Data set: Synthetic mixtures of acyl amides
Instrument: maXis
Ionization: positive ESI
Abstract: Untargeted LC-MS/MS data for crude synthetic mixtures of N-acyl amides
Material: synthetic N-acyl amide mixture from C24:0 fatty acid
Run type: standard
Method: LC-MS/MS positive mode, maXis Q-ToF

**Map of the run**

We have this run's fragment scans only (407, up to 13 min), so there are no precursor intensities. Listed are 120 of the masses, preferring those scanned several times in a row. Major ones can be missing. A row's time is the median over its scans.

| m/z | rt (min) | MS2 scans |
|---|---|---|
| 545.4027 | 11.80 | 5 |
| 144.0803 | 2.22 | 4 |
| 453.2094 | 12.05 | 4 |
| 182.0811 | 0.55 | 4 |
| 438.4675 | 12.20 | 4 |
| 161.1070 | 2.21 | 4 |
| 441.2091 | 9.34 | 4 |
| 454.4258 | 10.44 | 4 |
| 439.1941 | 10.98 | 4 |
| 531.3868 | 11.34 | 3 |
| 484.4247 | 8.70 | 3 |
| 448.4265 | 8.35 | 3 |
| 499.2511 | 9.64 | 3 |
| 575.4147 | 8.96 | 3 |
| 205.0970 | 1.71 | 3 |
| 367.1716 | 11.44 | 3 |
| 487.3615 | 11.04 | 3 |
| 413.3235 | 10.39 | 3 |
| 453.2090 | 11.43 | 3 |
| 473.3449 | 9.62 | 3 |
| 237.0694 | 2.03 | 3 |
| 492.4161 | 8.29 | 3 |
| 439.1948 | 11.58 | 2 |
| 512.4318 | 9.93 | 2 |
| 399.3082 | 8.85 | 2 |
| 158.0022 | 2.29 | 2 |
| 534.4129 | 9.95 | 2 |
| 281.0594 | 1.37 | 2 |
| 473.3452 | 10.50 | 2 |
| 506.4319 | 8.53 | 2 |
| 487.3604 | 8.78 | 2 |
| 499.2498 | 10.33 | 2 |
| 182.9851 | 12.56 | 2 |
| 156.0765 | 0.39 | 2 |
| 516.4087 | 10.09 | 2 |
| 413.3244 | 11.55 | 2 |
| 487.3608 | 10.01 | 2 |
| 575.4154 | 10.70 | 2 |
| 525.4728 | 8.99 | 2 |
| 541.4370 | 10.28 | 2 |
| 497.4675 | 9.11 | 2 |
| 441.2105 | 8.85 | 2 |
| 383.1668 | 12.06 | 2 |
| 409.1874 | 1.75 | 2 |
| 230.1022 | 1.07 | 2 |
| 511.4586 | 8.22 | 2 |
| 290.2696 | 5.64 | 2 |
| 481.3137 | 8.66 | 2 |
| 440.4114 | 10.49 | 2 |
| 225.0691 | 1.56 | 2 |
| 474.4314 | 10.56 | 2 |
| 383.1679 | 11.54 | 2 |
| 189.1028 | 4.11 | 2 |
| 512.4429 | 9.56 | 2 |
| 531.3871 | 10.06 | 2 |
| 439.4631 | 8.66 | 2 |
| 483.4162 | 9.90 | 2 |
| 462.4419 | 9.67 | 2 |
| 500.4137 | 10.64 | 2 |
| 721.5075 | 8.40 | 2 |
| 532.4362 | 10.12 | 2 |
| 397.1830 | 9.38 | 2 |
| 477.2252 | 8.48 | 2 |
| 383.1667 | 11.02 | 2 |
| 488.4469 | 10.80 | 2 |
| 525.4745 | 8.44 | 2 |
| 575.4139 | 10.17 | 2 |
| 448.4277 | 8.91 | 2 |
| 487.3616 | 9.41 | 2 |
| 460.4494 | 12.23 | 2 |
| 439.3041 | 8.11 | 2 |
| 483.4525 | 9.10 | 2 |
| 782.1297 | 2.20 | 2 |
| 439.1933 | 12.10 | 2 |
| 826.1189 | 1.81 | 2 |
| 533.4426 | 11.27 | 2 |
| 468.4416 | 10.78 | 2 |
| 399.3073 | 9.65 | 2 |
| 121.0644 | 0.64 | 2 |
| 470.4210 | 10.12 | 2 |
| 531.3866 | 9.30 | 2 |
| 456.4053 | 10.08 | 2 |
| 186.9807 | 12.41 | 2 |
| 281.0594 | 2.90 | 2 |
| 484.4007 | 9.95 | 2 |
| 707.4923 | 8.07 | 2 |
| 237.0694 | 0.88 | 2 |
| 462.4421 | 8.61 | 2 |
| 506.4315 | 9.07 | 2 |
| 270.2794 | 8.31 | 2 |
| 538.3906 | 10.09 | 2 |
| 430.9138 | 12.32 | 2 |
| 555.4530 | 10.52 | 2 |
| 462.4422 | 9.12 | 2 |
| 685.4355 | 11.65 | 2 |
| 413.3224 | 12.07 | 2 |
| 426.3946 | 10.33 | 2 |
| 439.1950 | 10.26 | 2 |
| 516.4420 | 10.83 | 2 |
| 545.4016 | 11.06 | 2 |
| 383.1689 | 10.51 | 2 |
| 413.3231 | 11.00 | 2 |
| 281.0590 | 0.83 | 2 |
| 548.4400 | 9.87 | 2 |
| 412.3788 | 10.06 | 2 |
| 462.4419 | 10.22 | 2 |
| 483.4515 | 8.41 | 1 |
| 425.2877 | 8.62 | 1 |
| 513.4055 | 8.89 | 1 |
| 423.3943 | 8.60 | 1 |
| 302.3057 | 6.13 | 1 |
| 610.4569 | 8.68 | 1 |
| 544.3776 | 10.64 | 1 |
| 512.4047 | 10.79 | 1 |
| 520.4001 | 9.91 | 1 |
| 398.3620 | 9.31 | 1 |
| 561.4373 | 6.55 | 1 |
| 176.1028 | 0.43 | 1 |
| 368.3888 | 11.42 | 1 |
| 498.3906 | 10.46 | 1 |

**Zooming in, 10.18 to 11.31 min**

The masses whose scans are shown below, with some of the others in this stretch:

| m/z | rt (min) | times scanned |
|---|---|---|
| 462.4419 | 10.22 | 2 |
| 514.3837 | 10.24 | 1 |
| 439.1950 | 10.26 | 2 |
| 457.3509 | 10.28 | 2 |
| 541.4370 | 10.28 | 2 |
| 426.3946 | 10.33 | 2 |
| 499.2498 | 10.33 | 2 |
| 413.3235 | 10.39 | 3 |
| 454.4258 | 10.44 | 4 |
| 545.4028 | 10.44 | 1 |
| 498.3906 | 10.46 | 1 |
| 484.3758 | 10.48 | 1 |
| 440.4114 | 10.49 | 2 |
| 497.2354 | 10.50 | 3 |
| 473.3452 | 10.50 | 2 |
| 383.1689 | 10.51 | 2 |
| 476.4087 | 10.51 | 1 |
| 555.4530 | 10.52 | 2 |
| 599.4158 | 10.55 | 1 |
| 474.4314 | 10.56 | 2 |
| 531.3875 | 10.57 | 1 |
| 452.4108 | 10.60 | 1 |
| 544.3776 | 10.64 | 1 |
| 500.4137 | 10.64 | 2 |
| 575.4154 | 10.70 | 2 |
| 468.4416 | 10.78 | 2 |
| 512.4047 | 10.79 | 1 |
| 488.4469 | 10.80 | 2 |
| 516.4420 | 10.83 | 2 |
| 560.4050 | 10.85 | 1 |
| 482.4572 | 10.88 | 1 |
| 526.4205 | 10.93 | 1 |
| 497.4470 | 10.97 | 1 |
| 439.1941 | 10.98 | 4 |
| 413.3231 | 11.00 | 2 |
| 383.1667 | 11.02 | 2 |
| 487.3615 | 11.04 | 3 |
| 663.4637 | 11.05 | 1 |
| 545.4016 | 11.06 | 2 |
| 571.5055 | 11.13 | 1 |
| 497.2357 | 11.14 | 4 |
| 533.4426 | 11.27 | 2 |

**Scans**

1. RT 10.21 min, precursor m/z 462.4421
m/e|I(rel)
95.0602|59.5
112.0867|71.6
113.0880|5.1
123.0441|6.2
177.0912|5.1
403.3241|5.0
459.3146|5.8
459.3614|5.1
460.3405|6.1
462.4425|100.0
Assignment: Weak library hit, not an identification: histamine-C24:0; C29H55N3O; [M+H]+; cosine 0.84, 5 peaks. Ranked ion formulas (unconfirmed): C29H56N3O+ 0.48. Low-mass fragments fit 95.0602 C5H7N2+.

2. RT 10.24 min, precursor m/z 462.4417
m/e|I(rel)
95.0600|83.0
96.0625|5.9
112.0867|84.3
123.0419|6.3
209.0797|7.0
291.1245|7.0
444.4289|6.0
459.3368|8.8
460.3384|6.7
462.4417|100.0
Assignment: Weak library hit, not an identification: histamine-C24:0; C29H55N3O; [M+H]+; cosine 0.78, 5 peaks. Ranked ion formulas (unconfirmed): C29H56N3O+ 0.76. If right, neutral C29H55N3O, [M+H]+. Assuming C29H56N3O+: fragment formulas: 444.4289 C29H54N3+, 112.0867 C5H10N3+, 95.0600 C5H7N2+.

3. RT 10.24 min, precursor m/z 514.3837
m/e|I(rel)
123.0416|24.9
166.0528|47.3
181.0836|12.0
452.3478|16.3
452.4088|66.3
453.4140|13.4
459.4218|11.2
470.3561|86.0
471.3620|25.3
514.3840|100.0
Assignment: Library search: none. Formula: undetermined.

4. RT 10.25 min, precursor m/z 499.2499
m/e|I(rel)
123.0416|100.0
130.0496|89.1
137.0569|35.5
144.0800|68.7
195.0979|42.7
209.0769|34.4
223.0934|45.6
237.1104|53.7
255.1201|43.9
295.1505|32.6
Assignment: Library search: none. Formula: undetermined. Low-mass fragments fit 144.0800 C10H10N+, 130.0496 C5H8NO3+.

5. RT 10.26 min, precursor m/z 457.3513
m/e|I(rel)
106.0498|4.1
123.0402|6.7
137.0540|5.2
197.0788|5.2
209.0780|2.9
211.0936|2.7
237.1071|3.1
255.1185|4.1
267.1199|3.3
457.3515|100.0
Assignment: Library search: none. Formula: undetermined. Low-mass fragments fit 106.0498 C3H8NO3+.

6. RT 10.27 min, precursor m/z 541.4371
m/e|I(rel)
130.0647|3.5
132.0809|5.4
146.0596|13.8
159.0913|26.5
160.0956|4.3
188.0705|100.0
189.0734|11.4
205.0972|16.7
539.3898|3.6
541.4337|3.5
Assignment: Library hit: Trp-C23:0; C34H56N2O3; [M+H]+; CCCCCCCCCCCCCCCCCCCCCCC(=O)NC(Cc1c[nH]c2ccccc12)C(=O)O. Chain isomers are possible.
Annotated peaks:
- 130.0647 = C9H8N+
- 132.0809 = C9H10N+
- 146.0596 = C9H8NO+
- 159.0913 = C10H11N2+
- 188.0705 = C11H10NO2+
- 205.0972 = C11H13N2O2+
- 541.4337 = precursor

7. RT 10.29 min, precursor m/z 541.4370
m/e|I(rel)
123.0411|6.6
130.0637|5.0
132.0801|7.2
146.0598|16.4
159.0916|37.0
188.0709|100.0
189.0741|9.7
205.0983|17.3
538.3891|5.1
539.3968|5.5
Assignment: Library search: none. Formula: undetermined. Low-mass fragments fit 159.0916 C10H11N2+, 132.0801 C9H10N+. Commonly read as 159.0916 (tryptophan immonium), though other structures fit.

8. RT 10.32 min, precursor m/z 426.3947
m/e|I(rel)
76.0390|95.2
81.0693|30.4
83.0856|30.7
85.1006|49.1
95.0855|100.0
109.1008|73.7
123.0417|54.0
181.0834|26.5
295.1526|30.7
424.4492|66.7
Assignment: Likely Tetracosanoylglycine, CCCCCCCCCCCCCCCCCCCCCCCC(=O)NCC(=O)O or a close isomer (C26H51NO3, [M+H]+).

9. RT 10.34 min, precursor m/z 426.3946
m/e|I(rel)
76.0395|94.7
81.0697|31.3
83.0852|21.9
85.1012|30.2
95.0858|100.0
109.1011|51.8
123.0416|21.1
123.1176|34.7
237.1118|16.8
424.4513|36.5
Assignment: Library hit: Tetracosanoylglycine; C26H51NO3; [M+H]+; CCCCCCCCCCCCCCCCCCCCCCCC(=O)NCC(=O)O. Chain, branch and double-bond positions are not determined.
Annotated peaks:
- 76.0395 = C2H6NO2+
- 81.0697 = C6H9+
- 83.0852 = C6H11+
- 85.1012 = C6H13+
- 95.0858 = C7H11+
- 109.1011 = C8H13+

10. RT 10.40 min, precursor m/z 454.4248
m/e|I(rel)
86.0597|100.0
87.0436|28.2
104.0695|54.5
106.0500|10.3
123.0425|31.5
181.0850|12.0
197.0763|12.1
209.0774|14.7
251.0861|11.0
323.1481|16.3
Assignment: C28H56NO3+; most likely C28H55NO3 as [M+H]+. No structure assigned.
Annotated peaks:
- 86.0597 = C4H8NO+
- 87.0436 = C4H7O2+
- 104.0695 = C4H10NO2+
- 106.0500 = C3H8NO3+

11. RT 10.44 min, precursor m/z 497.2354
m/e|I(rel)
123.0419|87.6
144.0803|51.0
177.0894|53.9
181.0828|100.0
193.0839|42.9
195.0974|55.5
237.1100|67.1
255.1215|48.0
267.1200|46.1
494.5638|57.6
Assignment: C23H38NaO10+; most likely C23H38O10 as [M+Na]+. No structure assigned. This scan alone may not settle the call.
Annotated peaks:
- 255.1215 = C13H19O5+
- 267.1200 = C12H20NaO5+

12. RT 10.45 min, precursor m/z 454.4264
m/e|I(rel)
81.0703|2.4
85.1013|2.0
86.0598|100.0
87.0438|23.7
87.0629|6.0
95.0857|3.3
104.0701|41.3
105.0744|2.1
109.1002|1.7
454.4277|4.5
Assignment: Composition C28H56NO3+; not identified further.
Annotated peaks:
- 86.0598 = C4H8NO+
- 87.0438 = C4H7O2+
- 104.0701 = C4H10NO2+
- 454.4277 = precursor

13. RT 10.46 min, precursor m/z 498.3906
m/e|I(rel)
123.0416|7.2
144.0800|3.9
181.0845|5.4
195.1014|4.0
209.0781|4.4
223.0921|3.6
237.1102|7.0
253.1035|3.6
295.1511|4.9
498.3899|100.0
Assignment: Appears at about the same time as scan 10, and together they fit one molecule, C28H55NO3, as [M+H]+ there and [M+2Na-H]+ here. Without that clue: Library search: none. Formula: undetermined. Low-mass fragments fit 144.0800 C10H10N+.

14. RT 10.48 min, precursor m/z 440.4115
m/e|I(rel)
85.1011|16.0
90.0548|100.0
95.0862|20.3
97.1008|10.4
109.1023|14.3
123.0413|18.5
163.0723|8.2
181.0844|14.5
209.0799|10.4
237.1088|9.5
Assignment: C27H53NO3, [M+H]+, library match (level 2). SMILES CCCCCCCCCCCCCCCCCCCCCCCC(=O)NC(C)C(=O)O Chain, branch and double-bond positions are not determined.
Annotated peaks:
- 85.1011 = C6H13+
- 90.0548 = C3H8NO2+
- 97.1008 = C7H13+

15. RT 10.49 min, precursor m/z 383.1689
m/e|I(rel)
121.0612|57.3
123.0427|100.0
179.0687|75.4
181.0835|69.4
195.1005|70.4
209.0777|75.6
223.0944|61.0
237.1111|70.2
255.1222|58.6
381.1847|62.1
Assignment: C17H28NaO8+; most likely C17H28O8 as [M+Na]+. No structure assigned.
Annotated peaks:
- 121.0612 = C6H10NaO+
- 179.0687 = C10H11O3+
- 195.1005 = C11H15O3+
- 223.0944 = C10H16NaO4+
- 255.1222 = C13H19O5+

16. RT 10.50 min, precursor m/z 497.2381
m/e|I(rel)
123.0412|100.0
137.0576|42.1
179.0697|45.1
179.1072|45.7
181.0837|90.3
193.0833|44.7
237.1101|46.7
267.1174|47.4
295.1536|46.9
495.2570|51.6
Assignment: C23H38NaO10+; most likely C23H38O10 as [M+Na]+. No structure assigned. This scan alone may not settle the call.
Annotated peaks:
- 137.0576 = C6H10NaO2+
- 179.0697 = C10H11O3+
- 193.0833 = C9H14NaO3+
- 295.1536 = C16H23O5+

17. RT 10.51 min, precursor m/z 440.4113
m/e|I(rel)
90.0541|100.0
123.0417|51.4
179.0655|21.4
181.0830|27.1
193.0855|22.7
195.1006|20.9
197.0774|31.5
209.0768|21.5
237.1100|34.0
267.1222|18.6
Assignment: C27H54NO3+; most likely C27H53NO3 as [M+H]+. No structure assigned. Much of the strong signal is not assigned to this ion.

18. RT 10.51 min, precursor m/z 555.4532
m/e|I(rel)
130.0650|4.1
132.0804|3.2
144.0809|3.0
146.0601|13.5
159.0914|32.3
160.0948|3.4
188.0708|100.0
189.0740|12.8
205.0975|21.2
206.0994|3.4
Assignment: Composition C35H59N2O3+; not identified further.
Annotated peaks:
- 130.0650 = C9H8N+
- 146.0601 = C9H8NO+
- 159.0914 = C10H11N2+
- 188.0708 = C11H10NO2+

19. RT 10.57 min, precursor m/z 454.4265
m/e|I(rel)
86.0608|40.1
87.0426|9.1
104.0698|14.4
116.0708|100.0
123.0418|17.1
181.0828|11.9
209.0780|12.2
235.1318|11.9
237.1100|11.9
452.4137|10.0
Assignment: C28H56NO3+; most likely C28H55NO3 as [M+H]+. No structure assigned.
Annotated peaks:
- 104.0698 = C4H10NO2+
- 116.0708 = C5H10NO2+

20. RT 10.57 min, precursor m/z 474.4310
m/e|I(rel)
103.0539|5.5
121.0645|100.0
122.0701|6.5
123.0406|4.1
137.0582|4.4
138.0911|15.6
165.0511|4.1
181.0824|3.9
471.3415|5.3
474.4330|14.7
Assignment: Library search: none. Ranked ion formulas (unconfirmed): C31H56NO2+ 0.74. If right, neutral C31H55NO2, [M+H]+. Assuming C31H56NO2+: fragment formulas: 138.0911 C8H12NO+, 121.0645 C8H9O+, 103.0539 C8H7+.

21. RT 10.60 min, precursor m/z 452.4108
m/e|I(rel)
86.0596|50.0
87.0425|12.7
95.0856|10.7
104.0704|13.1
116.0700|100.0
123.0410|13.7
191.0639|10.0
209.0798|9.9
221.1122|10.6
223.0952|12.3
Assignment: C28H54NO3+; most likely C28H53NO3 as [M+H]+. No structure assigned.
Possible structures for C28H53NO3 [M+H]+ (probability):
- CCCCCCCCCCCCCCCCCCCCCCC(=O)N1CCCC1C(=O)O (in silico), p=0.15
- none of these, p=0.85
Annotated peaks:
- 86.0596 = C4H8NO+
- 95.0856 = C7H11+
- 104.0704 = C4H10NO2+
- 116.0700 = C5H10NO2+

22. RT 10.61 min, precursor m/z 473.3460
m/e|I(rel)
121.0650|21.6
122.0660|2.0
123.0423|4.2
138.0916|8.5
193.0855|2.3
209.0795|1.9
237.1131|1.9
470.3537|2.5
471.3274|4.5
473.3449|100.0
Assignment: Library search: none. Formula: undetermined. Low-mass fragments fit 138.0916 C8H12NO+, 121.0650 C8H9O+.

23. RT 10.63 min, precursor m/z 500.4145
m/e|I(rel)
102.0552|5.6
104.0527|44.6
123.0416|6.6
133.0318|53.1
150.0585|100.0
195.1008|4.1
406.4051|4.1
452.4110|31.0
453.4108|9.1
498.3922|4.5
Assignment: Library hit: CCCCCCCCCCCCCCCCCCCCCCCC(=O)NC(CCSC)C(=O)O; C29H57NO3S; [M+H]+. The spectrum does not place double bonds or branches.
Annotated peaks:
- 102.0552 = C4H8NO2+
- 104.0527 = C4H10NS+
- 133.0318 = C5H9O2S+
- 150.0585 = C5H12NO2S+
- 195.1008 = C11H15O3+

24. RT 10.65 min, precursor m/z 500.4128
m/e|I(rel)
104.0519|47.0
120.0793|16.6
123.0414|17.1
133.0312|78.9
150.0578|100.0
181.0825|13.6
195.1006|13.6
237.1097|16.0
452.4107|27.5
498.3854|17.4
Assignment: [M+H]+ of C29H57NO3S; a weak lead is 4-methylsulfanyl-2-(tetracosanoylamino)butanoic acid, CCCCCCCCCCCCCCCCCCCCCCCC(=O)NC(CCSC)C(=O)O or something close to it. The candidate was generated in silico.
Annotated peaks:
- 104.0519 = C4H10NS+
- 133.0312 = C5H9O2S+
- 150.0578 = C5H12NO2S+
- 195.1006 = C11H15O3+

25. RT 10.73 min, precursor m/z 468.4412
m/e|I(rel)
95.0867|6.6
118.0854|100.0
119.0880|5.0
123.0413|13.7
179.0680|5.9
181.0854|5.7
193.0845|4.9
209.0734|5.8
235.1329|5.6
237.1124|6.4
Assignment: C29H58NO3+; most likely C29H57NO3 as [M+H]+. No structure assigned. Class: Carboxylic acids and derivatives.
Annotated peaks:
- 118.0854 = C5H12NO2+

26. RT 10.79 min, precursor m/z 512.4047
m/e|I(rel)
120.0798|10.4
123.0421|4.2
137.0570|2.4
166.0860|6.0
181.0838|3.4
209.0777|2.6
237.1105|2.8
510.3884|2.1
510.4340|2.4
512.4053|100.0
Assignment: Appears at about the same time as scan 25, and together they fit one molecule, C29H57NO3, as [M+H]+ there and [M+2Na-H]+ here. Without that clue: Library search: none. Formula: undetermined. Low-mass fragments fit 120.0798 C8H10N+. Commonly read as 120.0798 (phenylalanine immonium), though other structures fit.

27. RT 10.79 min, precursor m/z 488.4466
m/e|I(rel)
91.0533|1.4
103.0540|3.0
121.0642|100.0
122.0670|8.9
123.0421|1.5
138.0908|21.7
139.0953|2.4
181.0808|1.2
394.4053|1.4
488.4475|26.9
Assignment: Putatively N-Tetracosanoyltyramine (C32H57NO2, [M+H]+): CCCCCCCCCCCCCCCCCCCCCCCC(=O)NCCc1ccc(O)cc1 Chain, branch and double-bond positions are not determined.
Annotated peaks:
- 91.0533 = C7H7+
- 103.0540 = C8H7+
- 121.0642 = C8H9O+
- 138.0908 = C8H12NO+
- 488.4475 = precursor

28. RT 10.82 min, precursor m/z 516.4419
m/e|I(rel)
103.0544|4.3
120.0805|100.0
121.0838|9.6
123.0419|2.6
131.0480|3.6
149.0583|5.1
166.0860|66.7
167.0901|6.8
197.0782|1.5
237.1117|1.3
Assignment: [M+H]+ of C33H57NO3; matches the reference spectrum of CCCCCCCCCCCCCCCCCCCCCCCC(=O)NC(Cc1ccccc1)C(=O)O. Chain isomers are possible.
Annotated peaks:
- 103.0544 = C8H7+
- 120.0805 = C8H10N+
- 131.0480 = C9H7O+
- 149.0583 = C9H9O2+
- 166.0860 = C9H12NO2+

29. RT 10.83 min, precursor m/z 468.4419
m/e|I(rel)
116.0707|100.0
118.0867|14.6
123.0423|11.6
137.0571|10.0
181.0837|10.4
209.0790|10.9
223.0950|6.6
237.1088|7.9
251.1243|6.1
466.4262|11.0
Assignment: [M+H]+ of C29H57NO3; a weak lead is 2-(octadecanoylamino)undecanoic acid, CCCCCCCCCCCCCCCCCC(=O)NC(CCCCCCCCC)C(=O)O or something close to it.
Annotated peaks:
- 116.0707 = C5H10NO2+
- 118.0867 = C5H12NO2+

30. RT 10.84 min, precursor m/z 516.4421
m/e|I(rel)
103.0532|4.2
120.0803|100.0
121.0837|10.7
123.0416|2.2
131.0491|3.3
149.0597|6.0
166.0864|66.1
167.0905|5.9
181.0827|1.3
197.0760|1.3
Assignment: Level 2: C33H57NO3 | [M+H]+ | CCCCCCCCCCCCCCCCCCCCCCCC(=O)NC(Cc1ccccc1)C(=O)O Branching and double-bond position are not determined by this spectrum.
Annotated peaks:
- 103.0532 = C8H7+
- 120.0803 = C8H10N+
- 131.0491 = C9H7O+
- 149.0597 = C9H9O2+
- 166.0864 = C9H12NO2+

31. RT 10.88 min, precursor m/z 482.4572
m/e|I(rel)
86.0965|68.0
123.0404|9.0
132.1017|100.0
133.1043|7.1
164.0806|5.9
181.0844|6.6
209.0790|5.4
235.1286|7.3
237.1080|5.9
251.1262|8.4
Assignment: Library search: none. Ranked ion formulas (unconfirmed): C30H60NO3+ 0.55. If right, neutral C30H59NO3, [M+H]+. Assuming C30H60NO3+: fragment formulas: 132.1017 C6H14NO2+, 86.0965 C5H12N+.

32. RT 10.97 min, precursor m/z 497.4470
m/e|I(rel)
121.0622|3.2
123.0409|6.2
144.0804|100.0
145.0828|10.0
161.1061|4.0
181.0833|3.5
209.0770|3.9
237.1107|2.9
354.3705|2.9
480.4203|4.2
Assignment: [M+H]+ of C33H56N2O; a weak lead is Tricosanoic acid tryptamide, CCCCCCCCCCCCCCCCCCCCCCC(=O)NCCc1c[nH]c2ccccc12 or something close to it. Class: Indoles and derivatives.
Annotated peaks:
- 144.0804 = C10H10N+
- 480.4203 = C33H54NO+ (loss of NH3)

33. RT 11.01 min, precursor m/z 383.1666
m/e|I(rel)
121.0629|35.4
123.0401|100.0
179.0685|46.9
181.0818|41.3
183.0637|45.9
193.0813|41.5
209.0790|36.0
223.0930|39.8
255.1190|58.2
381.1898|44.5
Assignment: Tentative composition C17H28NaO8+. This scan alone may not settle the call.

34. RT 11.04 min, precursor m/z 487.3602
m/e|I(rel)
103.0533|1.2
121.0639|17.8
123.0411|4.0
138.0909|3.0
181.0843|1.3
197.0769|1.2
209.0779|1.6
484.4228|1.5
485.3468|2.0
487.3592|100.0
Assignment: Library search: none. Formula: undetermined. Low-mass fragments fit 138.0909 C8H12NO+, 103.0533 C8H7+.

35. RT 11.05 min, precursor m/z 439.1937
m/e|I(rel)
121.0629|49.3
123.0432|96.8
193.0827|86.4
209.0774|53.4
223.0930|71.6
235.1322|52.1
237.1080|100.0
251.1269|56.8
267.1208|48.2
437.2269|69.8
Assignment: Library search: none. Formula: undetermined.

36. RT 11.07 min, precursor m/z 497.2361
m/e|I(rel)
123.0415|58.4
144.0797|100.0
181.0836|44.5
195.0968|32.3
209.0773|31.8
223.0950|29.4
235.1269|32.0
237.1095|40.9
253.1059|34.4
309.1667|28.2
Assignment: C23H38NaO10+; most likely C23H38O10 as [M+Na]+. No structure assigned. This scan alone may not settle the call.
Annotated peaks:
- 223.0950 = C12H15O4+
- 253.1059 = C13H17O5+
- 309.1667 = C15H26NaO5+

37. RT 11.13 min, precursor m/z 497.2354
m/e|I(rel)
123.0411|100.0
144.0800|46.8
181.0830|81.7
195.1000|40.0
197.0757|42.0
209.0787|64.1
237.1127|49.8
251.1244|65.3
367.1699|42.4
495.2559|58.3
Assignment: Tentative composition C23H38NaO10+.
Annotated peaks:
- 195.1000 = C11H15O3+
- 251.1244 = C12H20NaO4+
- 367.1699 = C17H28NaO7+

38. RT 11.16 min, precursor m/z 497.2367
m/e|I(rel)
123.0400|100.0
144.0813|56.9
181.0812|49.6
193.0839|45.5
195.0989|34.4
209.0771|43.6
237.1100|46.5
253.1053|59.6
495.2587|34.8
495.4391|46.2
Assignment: C23H38NaO10+; most likely C23H38O10 as [M+Na]+. No structure assigned. This scan alone may not settle the call.
Annotated peaks:
- 195.0989 = C9H16NaO3+
- 253.1053 = C13H17O5+

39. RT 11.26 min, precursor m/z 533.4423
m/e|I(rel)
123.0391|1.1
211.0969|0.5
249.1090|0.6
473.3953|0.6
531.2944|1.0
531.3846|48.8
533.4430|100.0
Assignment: Tentative composition C34H58N2NaO+. This ion alone may not settle the call.

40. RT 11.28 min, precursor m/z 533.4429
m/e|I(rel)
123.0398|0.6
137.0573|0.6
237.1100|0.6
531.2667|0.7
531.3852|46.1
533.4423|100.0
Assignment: Tentative composition C34H58N2NaO+. This ion alone may not settle the call.

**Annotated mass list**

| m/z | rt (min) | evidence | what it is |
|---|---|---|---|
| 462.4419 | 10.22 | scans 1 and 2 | unassigned |
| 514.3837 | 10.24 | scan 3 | unassigned |
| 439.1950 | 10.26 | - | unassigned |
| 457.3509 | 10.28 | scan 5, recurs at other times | unassigned (perhaps background, or a peak's tail) |
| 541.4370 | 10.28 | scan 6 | putatively Trp-C23:0 or an isomer, C34H56N2O3 [M+H]+ |
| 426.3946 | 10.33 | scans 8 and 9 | likely Tetracosanoylglycine or an isomer, C26H51NO3 [M+H]+ |
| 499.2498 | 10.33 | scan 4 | unassigned |
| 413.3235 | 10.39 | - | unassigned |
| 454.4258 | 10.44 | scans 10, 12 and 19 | probably C28H55NO3 [M+H]+ |
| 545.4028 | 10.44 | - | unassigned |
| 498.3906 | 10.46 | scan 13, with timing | probably [M+2Na-H]+ of the molecule that gives 454.4258 (C28H55NO3) |
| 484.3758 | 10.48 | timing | probably [M+2Na-H]+ of the molecule that gives 440.4114 (putatively CCCCCCCCCCCCCCCCCCCCCCCC(=O)NC(C)C(=O)O or an isomer) |
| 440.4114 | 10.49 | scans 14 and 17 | putatively CCCCCCCCCCCCCCCCCCCCCCCC(=O)NC(C)C(=O)O or an isomer, C27H53NO3 [M+H]+ |
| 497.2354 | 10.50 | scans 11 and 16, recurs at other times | probably C23H38O10 [M+Na]+ (perhaps background, or a peak's tail) |
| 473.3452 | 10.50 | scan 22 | unassigned |
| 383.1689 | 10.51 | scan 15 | probably C17H28O8 [M+Na]+ |
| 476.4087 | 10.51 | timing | probably [M+Na]+ of the molecule that gives 454.4258 (C28H55NO3) |
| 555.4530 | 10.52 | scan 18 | C35H59N2O3+ |
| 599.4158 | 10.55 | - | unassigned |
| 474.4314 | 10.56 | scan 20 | unassigned |
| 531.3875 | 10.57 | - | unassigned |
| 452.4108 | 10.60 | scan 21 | probably C28H53NO3 [M+H]+ |
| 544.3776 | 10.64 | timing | probably [M+2Na-H]+ of the molecule that gives 500.4137 (putatively CCCCCCCCCCCCCCCCCCCCCCCC(=O)NC(CCSC)C(=O)O or an isomer) |
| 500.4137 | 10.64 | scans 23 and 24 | putatively CCCCCCCCCCCCCCCCCCCCCCCC(=O)NC(CCSC)C(=O)O or an isomer, C29H57NO3S [M+H]+ |
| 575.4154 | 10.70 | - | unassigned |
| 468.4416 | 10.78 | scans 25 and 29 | tentatively 2-(octadecanoylamino)undecanoic acid or an isomer, C29H57NO3 [M+H]+ |
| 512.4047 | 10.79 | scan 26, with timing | probably [M+2Na-H]+ of the molecule that gives 468.4416 (tentatively 2-(octadecanoylamino)undecanoic acid or an isomer) |
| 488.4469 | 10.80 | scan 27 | putatively N-Tetracosanoyltyramine or an isomer, C32H57NO2 [M+H]+ |
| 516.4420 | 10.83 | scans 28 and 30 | putatively CCCCCCCCCCCCCCCCCCCCCCCC(=O)NC(Cc1ccccc1)C(=O)O or an isomer, C33H57NO3 [M+H]+ |
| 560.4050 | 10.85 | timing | probably [M+2Na-H]+ of the molecule that gives 516.4420 (C33H57NO3) |
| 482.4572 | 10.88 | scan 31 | unassigned |
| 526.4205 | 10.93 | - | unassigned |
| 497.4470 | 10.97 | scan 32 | tentatively Tricosanoic acid tryptamide or an isomer, C33H56N2O [M+H]+ |
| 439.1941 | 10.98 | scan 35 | unassigned |
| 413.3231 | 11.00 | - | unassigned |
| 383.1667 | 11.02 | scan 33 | tentatively C17H28NaO8+ |
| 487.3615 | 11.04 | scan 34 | unassigned |
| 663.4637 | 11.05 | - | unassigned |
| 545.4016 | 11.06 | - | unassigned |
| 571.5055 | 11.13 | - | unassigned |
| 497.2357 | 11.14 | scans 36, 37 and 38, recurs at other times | probably C23H38O10 [M+Na]+ (perhaps background, or a peak's tail) |
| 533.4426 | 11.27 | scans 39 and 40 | tentatively C34H58N2NaO+ |

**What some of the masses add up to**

- At 10.44 min, 3 masses probably come from one molecule, C28H55NO3: 454.4258 [M+H]+, 476.4087 [M+Na]+ and 498.3906 [M+2Na-H]+.
- At 10.49 min, 2 masses probably come from one molecule, putatively CCCCCCCCCCCCCCCCCCCCCCCC(=O)NC(C)C(=O)O or an isomer (C27H53NO3): 440.4114 [M+H]+ and 484.3758 [M+2Na-H]+.
- At 10.64 min, 2 masses probably come from one molecule, putatively CCCCCCCCCCCCCCCCCCCCCCCC(=O)NC(CCSC)C(=O)O or an isomer (C29H57NO3S): 500.4137 [M+H]+ and 544.3776 [M+2Na-H]+.
- At 10.78 min, 2 masses probably come from one molecule, tentatively 2-(octadecanoylamino)undecanoic acid or an isomer (C29H57NO3): 468.4416 [M+H]+ and 512.4047 [M+2Na-H]+.
- At 10.83 min, 2 masses probably come from one molecule, putatively CCCCCCCCCCCCCCCCCCCCCCCC(=O)NC(Cc1ccccc1)C(=O)O or an isomer (C33H57NO3): 516.4420 [M+H]+ and 560.4050 [M+2Na-H]+.